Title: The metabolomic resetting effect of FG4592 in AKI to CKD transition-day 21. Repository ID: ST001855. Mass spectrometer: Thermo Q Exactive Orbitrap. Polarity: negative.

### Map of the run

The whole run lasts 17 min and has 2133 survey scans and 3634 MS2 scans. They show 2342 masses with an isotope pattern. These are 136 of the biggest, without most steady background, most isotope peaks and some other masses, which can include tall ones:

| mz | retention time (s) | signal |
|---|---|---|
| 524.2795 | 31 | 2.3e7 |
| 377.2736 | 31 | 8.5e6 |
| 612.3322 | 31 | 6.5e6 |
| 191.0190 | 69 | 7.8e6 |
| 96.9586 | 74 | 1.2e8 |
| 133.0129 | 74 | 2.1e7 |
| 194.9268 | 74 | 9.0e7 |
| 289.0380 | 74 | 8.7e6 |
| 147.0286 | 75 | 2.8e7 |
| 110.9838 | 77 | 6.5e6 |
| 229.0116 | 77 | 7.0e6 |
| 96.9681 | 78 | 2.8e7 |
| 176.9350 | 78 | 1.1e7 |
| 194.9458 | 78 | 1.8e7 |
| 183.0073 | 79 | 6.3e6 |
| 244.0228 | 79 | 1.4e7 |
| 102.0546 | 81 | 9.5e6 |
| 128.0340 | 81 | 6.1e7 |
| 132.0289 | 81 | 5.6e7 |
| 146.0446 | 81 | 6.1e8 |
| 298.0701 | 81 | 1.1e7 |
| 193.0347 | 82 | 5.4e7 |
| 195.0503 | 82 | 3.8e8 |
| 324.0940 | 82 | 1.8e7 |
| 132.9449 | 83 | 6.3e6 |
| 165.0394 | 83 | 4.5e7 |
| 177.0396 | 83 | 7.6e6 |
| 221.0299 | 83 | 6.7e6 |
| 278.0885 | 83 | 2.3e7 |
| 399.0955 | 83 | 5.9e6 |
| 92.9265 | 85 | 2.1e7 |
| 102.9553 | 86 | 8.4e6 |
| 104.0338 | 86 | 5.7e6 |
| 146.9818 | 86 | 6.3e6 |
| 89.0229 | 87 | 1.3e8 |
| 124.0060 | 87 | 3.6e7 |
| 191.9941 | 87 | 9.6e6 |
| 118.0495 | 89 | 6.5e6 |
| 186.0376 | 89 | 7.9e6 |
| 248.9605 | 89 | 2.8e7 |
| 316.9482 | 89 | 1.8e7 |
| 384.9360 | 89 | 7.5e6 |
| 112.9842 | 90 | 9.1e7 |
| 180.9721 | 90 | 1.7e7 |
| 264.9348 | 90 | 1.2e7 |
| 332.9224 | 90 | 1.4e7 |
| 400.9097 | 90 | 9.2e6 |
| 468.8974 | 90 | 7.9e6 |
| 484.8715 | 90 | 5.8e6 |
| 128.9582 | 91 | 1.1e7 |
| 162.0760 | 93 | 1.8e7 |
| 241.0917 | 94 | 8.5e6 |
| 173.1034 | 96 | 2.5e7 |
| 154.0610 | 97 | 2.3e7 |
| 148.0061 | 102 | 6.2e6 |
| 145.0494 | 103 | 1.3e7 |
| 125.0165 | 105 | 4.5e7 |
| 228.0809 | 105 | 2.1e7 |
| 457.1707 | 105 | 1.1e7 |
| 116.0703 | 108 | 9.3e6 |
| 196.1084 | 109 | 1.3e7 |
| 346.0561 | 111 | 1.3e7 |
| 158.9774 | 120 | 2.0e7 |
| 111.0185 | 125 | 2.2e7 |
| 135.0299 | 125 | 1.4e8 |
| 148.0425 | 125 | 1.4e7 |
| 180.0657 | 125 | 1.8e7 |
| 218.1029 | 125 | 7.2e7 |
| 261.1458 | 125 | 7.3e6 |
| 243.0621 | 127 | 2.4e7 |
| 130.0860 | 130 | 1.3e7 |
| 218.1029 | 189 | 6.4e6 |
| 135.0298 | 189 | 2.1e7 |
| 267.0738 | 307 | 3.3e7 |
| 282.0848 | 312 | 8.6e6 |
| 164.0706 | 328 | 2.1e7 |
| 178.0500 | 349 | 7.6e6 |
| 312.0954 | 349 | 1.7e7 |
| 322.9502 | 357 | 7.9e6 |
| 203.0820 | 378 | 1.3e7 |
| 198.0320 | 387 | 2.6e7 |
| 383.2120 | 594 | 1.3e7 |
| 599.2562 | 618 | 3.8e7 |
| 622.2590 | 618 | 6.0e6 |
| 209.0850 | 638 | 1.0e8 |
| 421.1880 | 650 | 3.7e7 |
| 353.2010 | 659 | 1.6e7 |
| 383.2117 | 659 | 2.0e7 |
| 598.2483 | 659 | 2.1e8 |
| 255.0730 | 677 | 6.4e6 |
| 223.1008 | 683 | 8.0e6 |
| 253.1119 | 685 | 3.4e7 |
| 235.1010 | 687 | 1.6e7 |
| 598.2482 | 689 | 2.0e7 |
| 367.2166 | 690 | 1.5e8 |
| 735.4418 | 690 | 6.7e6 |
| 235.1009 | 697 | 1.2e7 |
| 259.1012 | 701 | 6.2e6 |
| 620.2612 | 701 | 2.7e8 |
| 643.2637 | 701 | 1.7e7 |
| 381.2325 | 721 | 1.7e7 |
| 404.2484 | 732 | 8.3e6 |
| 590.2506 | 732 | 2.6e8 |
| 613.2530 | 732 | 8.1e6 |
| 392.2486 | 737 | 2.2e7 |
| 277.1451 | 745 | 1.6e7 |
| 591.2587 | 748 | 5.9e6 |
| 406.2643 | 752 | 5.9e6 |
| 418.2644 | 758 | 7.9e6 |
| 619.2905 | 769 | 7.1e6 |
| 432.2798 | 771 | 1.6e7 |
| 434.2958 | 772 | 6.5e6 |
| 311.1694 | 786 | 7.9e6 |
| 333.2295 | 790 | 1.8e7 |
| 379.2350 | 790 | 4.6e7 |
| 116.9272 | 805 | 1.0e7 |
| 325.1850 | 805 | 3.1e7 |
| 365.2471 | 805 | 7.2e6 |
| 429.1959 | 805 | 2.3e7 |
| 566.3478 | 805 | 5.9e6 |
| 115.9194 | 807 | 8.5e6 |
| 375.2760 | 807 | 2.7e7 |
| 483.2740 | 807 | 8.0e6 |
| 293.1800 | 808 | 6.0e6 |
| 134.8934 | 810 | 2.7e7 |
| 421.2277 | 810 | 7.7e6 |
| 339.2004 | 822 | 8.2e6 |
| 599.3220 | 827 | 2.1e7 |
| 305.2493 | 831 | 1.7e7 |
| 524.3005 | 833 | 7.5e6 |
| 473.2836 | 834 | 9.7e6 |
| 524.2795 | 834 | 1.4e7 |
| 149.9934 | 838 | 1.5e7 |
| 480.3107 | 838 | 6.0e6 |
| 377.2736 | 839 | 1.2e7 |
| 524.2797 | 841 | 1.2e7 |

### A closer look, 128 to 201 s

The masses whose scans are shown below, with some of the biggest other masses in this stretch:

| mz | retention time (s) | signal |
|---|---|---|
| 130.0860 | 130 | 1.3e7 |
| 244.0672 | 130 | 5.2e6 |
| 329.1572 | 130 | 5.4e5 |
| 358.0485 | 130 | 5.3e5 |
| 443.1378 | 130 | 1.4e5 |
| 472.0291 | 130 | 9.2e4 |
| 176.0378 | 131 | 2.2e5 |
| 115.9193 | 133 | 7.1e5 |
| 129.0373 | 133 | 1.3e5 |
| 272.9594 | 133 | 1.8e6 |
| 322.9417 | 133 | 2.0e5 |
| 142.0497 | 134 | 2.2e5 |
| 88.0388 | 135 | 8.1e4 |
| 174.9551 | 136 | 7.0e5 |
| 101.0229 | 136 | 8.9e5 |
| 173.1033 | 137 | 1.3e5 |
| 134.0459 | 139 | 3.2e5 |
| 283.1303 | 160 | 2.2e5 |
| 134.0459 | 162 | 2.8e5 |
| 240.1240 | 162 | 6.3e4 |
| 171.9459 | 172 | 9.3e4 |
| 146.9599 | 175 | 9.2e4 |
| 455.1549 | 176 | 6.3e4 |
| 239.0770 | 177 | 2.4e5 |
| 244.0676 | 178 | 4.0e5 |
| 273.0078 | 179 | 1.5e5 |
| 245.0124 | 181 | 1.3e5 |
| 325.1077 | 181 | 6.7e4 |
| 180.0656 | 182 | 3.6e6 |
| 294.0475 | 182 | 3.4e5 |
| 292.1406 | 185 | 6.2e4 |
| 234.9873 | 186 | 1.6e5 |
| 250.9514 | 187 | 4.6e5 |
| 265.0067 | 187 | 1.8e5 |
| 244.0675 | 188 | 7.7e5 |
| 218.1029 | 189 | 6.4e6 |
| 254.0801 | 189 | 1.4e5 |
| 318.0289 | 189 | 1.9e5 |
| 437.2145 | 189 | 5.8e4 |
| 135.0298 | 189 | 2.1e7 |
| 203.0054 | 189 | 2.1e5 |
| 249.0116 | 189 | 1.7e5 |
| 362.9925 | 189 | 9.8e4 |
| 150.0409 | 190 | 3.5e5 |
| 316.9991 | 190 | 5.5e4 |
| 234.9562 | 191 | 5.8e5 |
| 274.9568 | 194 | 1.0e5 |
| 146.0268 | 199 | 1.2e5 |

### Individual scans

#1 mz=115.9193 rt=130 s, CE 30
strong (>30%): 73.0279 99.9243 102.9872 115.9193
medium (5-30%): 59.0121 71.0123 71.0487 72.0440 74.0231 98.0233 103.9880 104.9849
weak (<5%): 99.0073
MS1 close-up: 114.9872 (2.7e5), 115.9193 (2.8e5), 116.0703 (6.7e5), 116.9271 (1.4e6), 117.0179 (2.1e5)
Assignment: Not annotated. The spectrum may be mixed.

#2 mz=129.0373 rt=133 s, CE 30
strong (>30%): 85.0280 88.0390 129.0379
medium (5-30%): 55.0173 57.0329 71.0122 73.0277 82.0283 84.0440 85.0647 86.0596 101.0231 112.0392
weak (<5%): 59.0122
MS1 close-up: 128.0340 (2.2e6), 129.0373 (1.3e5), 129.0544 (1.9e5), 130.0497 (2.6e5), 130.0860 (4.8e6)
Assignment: Small ions: 57.0329 C3H5O-, 55.0173 C3H3O-. The spectrum may be mixed.

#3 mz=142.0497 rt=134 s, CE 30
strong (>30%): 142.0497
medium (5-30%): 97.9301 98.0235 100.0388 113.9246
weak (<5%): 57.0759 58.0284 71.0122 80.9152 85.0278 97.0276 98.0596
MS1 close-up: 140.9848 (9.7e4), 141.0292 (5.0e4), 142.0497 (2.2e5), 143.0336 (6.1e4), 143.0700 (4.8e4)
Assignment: Likely formula C6H9NO3 ([M-H]-, ion C6H8NO3-). Confidence 0.80.
Assigned peaks: 58.0284 C2H4NO- (loss of C4H4O2); 71.0122 C3H3O2- (loss of C3H5NO); 85.0278 C4H5O2- (loss of C2H3NO); 97.0276 C5H5O2- (loss of CH3NO); 98.0235 C4H4NO2- (loss of C2H4O); 98.0596 C5H8NO- (loss of CO2); 100.0388 C4H6NO2- (loss of C2H2O); 142.0497 C6H8NO3- precursor

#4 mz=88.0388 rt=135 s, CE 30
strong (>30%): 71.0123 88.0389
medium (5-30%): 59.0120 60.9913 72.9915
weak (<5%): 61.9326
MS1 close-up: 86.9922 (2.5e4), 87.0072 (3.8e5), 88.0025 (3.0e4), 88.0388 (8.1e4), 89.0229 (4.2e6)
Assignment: Losses from the precursor: NH3 to 71.0123. Small ions: 71.0123 C3H3O2-, 59.0120 C2H3O2-.

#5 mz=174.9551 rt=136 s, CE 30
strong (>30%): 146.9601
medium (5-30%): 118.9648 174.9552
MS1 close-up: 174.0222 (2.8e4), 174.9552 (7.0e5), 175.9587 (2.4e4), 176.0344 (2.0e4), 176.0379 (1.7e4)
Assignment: [M-H]- of CH6O6P2; a weak lead is Medronic acid, O=P(O)(O)CP(=O)(O)O or something close to it. A better scan would help confirm this. Confidence 0.52.
Assigned peaks: 146.9601 H5O5P2- (loss of CO); 174.9552 CH5O6P2- precursor
Ranked candidates for CH6O6P2 [M-H]-: 0.11 Medronic acid, O=P(O)(O)CP(=O)(O)O; 0.89 none of these

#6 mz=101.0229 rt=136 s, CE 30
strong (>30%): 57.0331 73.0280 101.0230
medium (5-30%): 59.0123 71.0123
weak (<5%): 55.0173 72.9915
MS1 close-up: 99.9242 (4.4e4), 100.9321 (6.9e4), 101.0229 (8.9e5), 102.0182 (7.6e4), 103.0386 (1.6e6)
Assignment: Ion formula C4H5O3-; adduct and structure open. Confidence 1.00.
Assigned peaks: 55.0173 C3H3O- (loss of CH2O2); 57.0331 C3H5O- (loss of CO2); 59.0123 C2H3O2- (loss of C2H2O); 71.0123 C3H3O2- (loss of CH2O); 72.9915 C2HO3- (loss of C2H4); 73.0280 C3H5O2- (loss of CO); 101.0230 C4H5O3- precursor

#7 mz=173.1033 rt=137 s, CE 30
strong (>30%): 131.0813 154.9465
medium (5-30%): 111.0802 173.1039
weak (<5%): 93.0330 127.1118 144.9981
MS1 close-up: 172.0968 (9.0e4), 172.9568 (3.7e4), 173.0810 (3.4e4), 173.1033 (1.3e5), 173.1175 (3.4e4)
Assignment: Likely Arginine, NC(N)=NCCCC(N)C(=O)O (C6H14N4O2, [M-H]-). Confidence 0.86. Class: Carboxylic acids and derivatives.
Assigned peaks: 131.0813 C5H11N2O2- (loss of CH2N2); 173.1039 C6H13N4O2- precursor
Ranked candidates for C6H14N4O2 [M-H]-: 0.86 Arginine, NC(N)=NCCCC(N)C(=O)O; 0.14 none of these

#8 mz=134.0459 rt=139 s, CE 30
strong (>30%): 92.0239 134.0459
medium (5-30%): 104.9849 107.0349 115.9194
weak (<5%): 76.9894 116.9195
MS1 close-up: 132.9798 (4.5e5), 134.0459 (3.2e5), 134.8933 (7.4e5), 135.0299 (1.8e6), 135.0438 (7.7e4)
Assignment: Ion formula C5H4N5-; adduct and structure open. Confidence 1.00.
Assigned peaks: 92.0239 C4H2N3- (loss of CH2N2); 107.0349 C4H3N4- (loss of HCN); 134.0459 C5H4N5- precursor

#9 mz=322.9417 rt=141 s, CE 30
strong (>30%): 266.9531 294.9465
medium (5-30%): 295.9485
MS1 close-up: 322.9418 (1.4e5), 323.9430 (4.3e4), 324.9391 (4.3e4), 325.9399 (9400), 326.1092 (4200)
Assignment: Reads as inorganic or metal-containing ion. Confidence 0.80.

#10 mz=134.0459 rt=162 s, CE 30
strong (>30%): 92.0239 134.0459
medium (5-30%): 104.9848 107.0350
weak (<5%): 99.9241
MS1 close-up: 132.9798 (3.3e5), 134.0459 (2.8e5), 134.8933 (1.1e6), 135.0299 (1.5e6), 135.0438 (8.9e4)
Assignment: Ion formula C5H4N5-; adduct and structure open. Confidence 1.00.
Assigned peaks: 92.0239 C4H2N3- (loss of CH2N2); 107.0350 C4H3N4- (loss of HCN); 134.0459 C5H4N5- precursor

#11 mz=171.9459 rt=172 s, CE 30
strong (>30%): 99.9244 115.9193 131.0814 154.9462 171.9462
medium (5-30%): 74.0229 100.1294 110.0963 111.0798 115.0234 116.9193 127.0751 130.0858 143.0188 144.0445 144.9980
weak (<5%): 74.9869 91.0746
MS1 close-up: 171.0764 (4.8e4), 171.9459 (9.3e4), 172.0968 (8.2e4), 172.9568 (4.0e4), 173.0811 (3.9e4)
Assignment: Unassigned. The spectrum may be mixed.

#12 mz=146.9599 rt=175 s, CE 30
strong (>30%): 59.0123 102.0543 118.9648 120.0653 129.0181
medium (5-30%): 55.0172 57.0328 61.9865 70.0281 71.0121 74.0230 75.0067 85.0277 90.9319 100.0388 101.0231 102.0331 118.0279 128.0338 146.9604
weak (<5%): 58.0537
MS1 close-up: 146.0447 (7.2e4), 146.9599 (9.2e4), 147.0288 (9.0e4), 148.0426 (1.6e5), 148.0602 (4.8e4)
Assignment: Losses from the precursor: CO to 118.9648. The spectrum may be mixed.

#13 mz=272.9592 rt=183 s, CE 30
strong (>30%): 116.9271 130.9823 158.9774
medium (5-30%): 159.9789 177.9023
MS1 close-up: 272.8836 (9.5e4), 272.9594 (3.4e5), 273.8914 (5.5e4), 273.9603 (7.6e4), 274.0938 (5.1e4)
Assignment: Reads as inorganic or metal-containing ion. Confidence 0.80.

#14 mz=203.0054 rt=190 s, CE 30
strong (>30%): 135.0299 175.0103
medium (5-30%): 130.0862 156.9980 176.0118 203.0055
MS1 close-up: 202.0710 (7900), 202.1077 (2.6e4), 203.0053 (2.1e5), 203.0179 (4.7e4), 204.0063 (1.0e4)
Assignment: Losses from the precursor: CO to 175.0103, CH2O2 to 156.9980. Ranked ion formulas (unconfirmed): C5H7N4OS2- 0.49.

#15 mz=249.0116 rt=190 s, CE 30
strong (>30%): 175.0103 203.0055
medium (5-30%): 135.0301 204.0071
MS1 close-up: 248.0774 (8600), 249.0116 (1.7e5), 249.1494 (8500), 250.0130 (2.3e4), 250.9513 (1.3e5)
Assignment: Losses from the precursor: CH2O2 to 203.0055, C2H2O3 to 175.0103. Ranked ion formulas (unconfirmed): C6H9N4O3S2- 0.58. Assuming C6H9N4O3S2-: peaks explained: 203.0055 C5H7N4OS2-, 175.0103 C4H7N4S2-, 135.0301 C5H3N4O-.

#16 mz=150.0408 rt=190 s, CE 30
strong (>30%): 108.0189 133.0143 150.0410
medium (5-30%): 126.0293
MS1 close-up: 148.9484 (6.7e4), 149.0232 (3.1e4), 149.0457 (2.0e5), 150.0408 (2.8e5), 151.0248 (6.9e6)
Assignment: Ion formula C5H4N5O-; adduct and structure open. Confidence 1.00.
Assigned peaks: 108.0189 C4H2N3O- (loss of CH2N2); 150.0410 C5H4N5O- precursor

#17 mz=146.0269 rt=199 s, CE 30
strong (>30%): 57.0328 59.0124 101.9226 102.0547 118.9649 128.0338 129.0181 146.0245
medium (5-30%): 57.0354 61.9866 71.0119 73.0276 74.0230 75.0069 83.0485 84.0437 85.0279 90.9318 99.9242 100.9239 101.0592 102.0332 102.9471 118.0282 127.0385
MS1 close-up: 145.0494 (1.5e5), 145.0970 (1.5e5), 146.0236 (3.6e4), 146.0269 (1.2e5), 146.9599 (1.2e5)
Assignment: Small ions: 74.0230 C2H4NO2-, 73.0276 C3H5O2-, 71.0119 C3H3O2-, 59.0124 C2H3O2-, 57.0328 C3H5O-. The spectrum may be mixed.

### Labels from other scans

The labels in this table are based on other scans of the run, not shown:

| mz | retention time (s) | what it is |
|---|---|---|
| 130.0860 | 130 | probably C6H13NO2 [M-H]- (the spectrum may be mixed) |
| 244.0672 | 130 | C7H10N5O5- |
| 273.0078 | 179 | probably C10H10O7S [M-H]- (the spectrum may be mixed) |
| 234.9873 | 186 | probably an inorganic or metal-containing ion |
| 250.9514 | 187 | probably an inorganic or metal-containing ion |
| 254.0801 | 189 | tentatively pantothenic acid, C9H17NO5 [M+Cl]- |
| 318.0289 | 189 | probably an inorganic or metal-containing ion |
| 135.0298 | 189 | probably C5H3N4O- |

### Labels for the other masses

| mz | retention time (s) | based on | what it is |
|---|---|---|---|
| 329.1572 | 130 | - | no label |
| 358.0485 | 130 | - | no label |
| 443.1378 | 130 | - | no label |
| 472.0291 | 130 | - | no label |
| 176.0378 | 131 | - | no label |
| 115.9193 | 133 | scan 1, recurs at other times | no label (perhaps background, or a peak's tail) |
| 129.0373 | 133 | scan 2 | no label |
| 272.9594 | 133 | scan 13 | probably an inorganic or metal-containing ion |
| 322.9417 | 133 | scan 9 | probably an inorganic or metal-containing ion |
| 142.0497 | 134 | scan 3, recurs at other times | probably C6H9NO3 [M-H]- (perhaps background, or a peak's tail) |
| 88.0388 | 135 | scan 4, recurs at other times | no label (perhaps background, or a peak's tail) |
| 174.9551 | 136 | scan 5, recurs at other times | tentatively Medronic acid or an isomer, CH6O6P2 [M-H]- (perhaps background, or a peak's tail) |
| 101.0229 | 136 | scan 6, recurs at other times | C4H5O3- (perhaps background, or a peak's tail) |
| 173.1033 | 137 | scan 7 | likely Arginine, C6H14N4O2 [M-H]- |
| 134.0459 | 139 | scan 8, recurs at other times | C5H4N5- (perhaps background, or a peak's tail) |
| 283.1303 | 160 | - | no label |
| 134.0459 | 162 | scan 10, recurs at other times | C5H4N5- (perhaps background, or a peak's tail) |
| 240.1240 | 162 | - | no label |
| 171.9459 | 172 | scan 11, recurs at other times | no label (perhaps background, or a peak's tail) |
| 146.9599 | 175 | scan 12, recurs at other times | no label (perhaps background, or a peak's tail) |
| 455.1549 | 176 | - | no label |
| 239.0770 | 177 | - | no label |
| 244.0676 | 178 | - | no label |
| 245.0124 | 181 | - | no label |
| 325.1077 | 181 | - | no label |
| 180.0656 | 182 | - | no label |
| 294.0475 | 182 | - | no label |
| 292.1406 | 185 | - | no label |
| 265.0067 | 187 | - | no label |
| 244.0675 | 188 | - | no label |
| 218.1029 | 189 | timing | probably [M-H]- of the molecule that gives 254.0801 (tentatively pantothenic acid) |
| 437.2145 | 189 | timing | probably [2M-H]- of the molecule that gives 254.0801 (tentatively pantothenic acid) |
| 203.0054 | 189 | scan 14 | no label |
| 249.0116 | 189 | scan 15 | no label |
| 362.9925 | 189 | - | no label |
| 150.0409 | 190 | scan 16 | C5H4N5O- |
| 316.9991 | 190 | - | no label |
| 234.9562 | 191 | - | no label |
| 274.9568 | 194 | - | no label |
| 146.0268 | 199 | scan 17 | no label |

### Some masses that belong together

- At 189 s, 3 masses probably come from one molecule, tentatively pantothenic acid (C9H17NO5): 254.0801 [M+Cl]-, 218.1029 [M-H]- and 437.2145 [2M-H]-.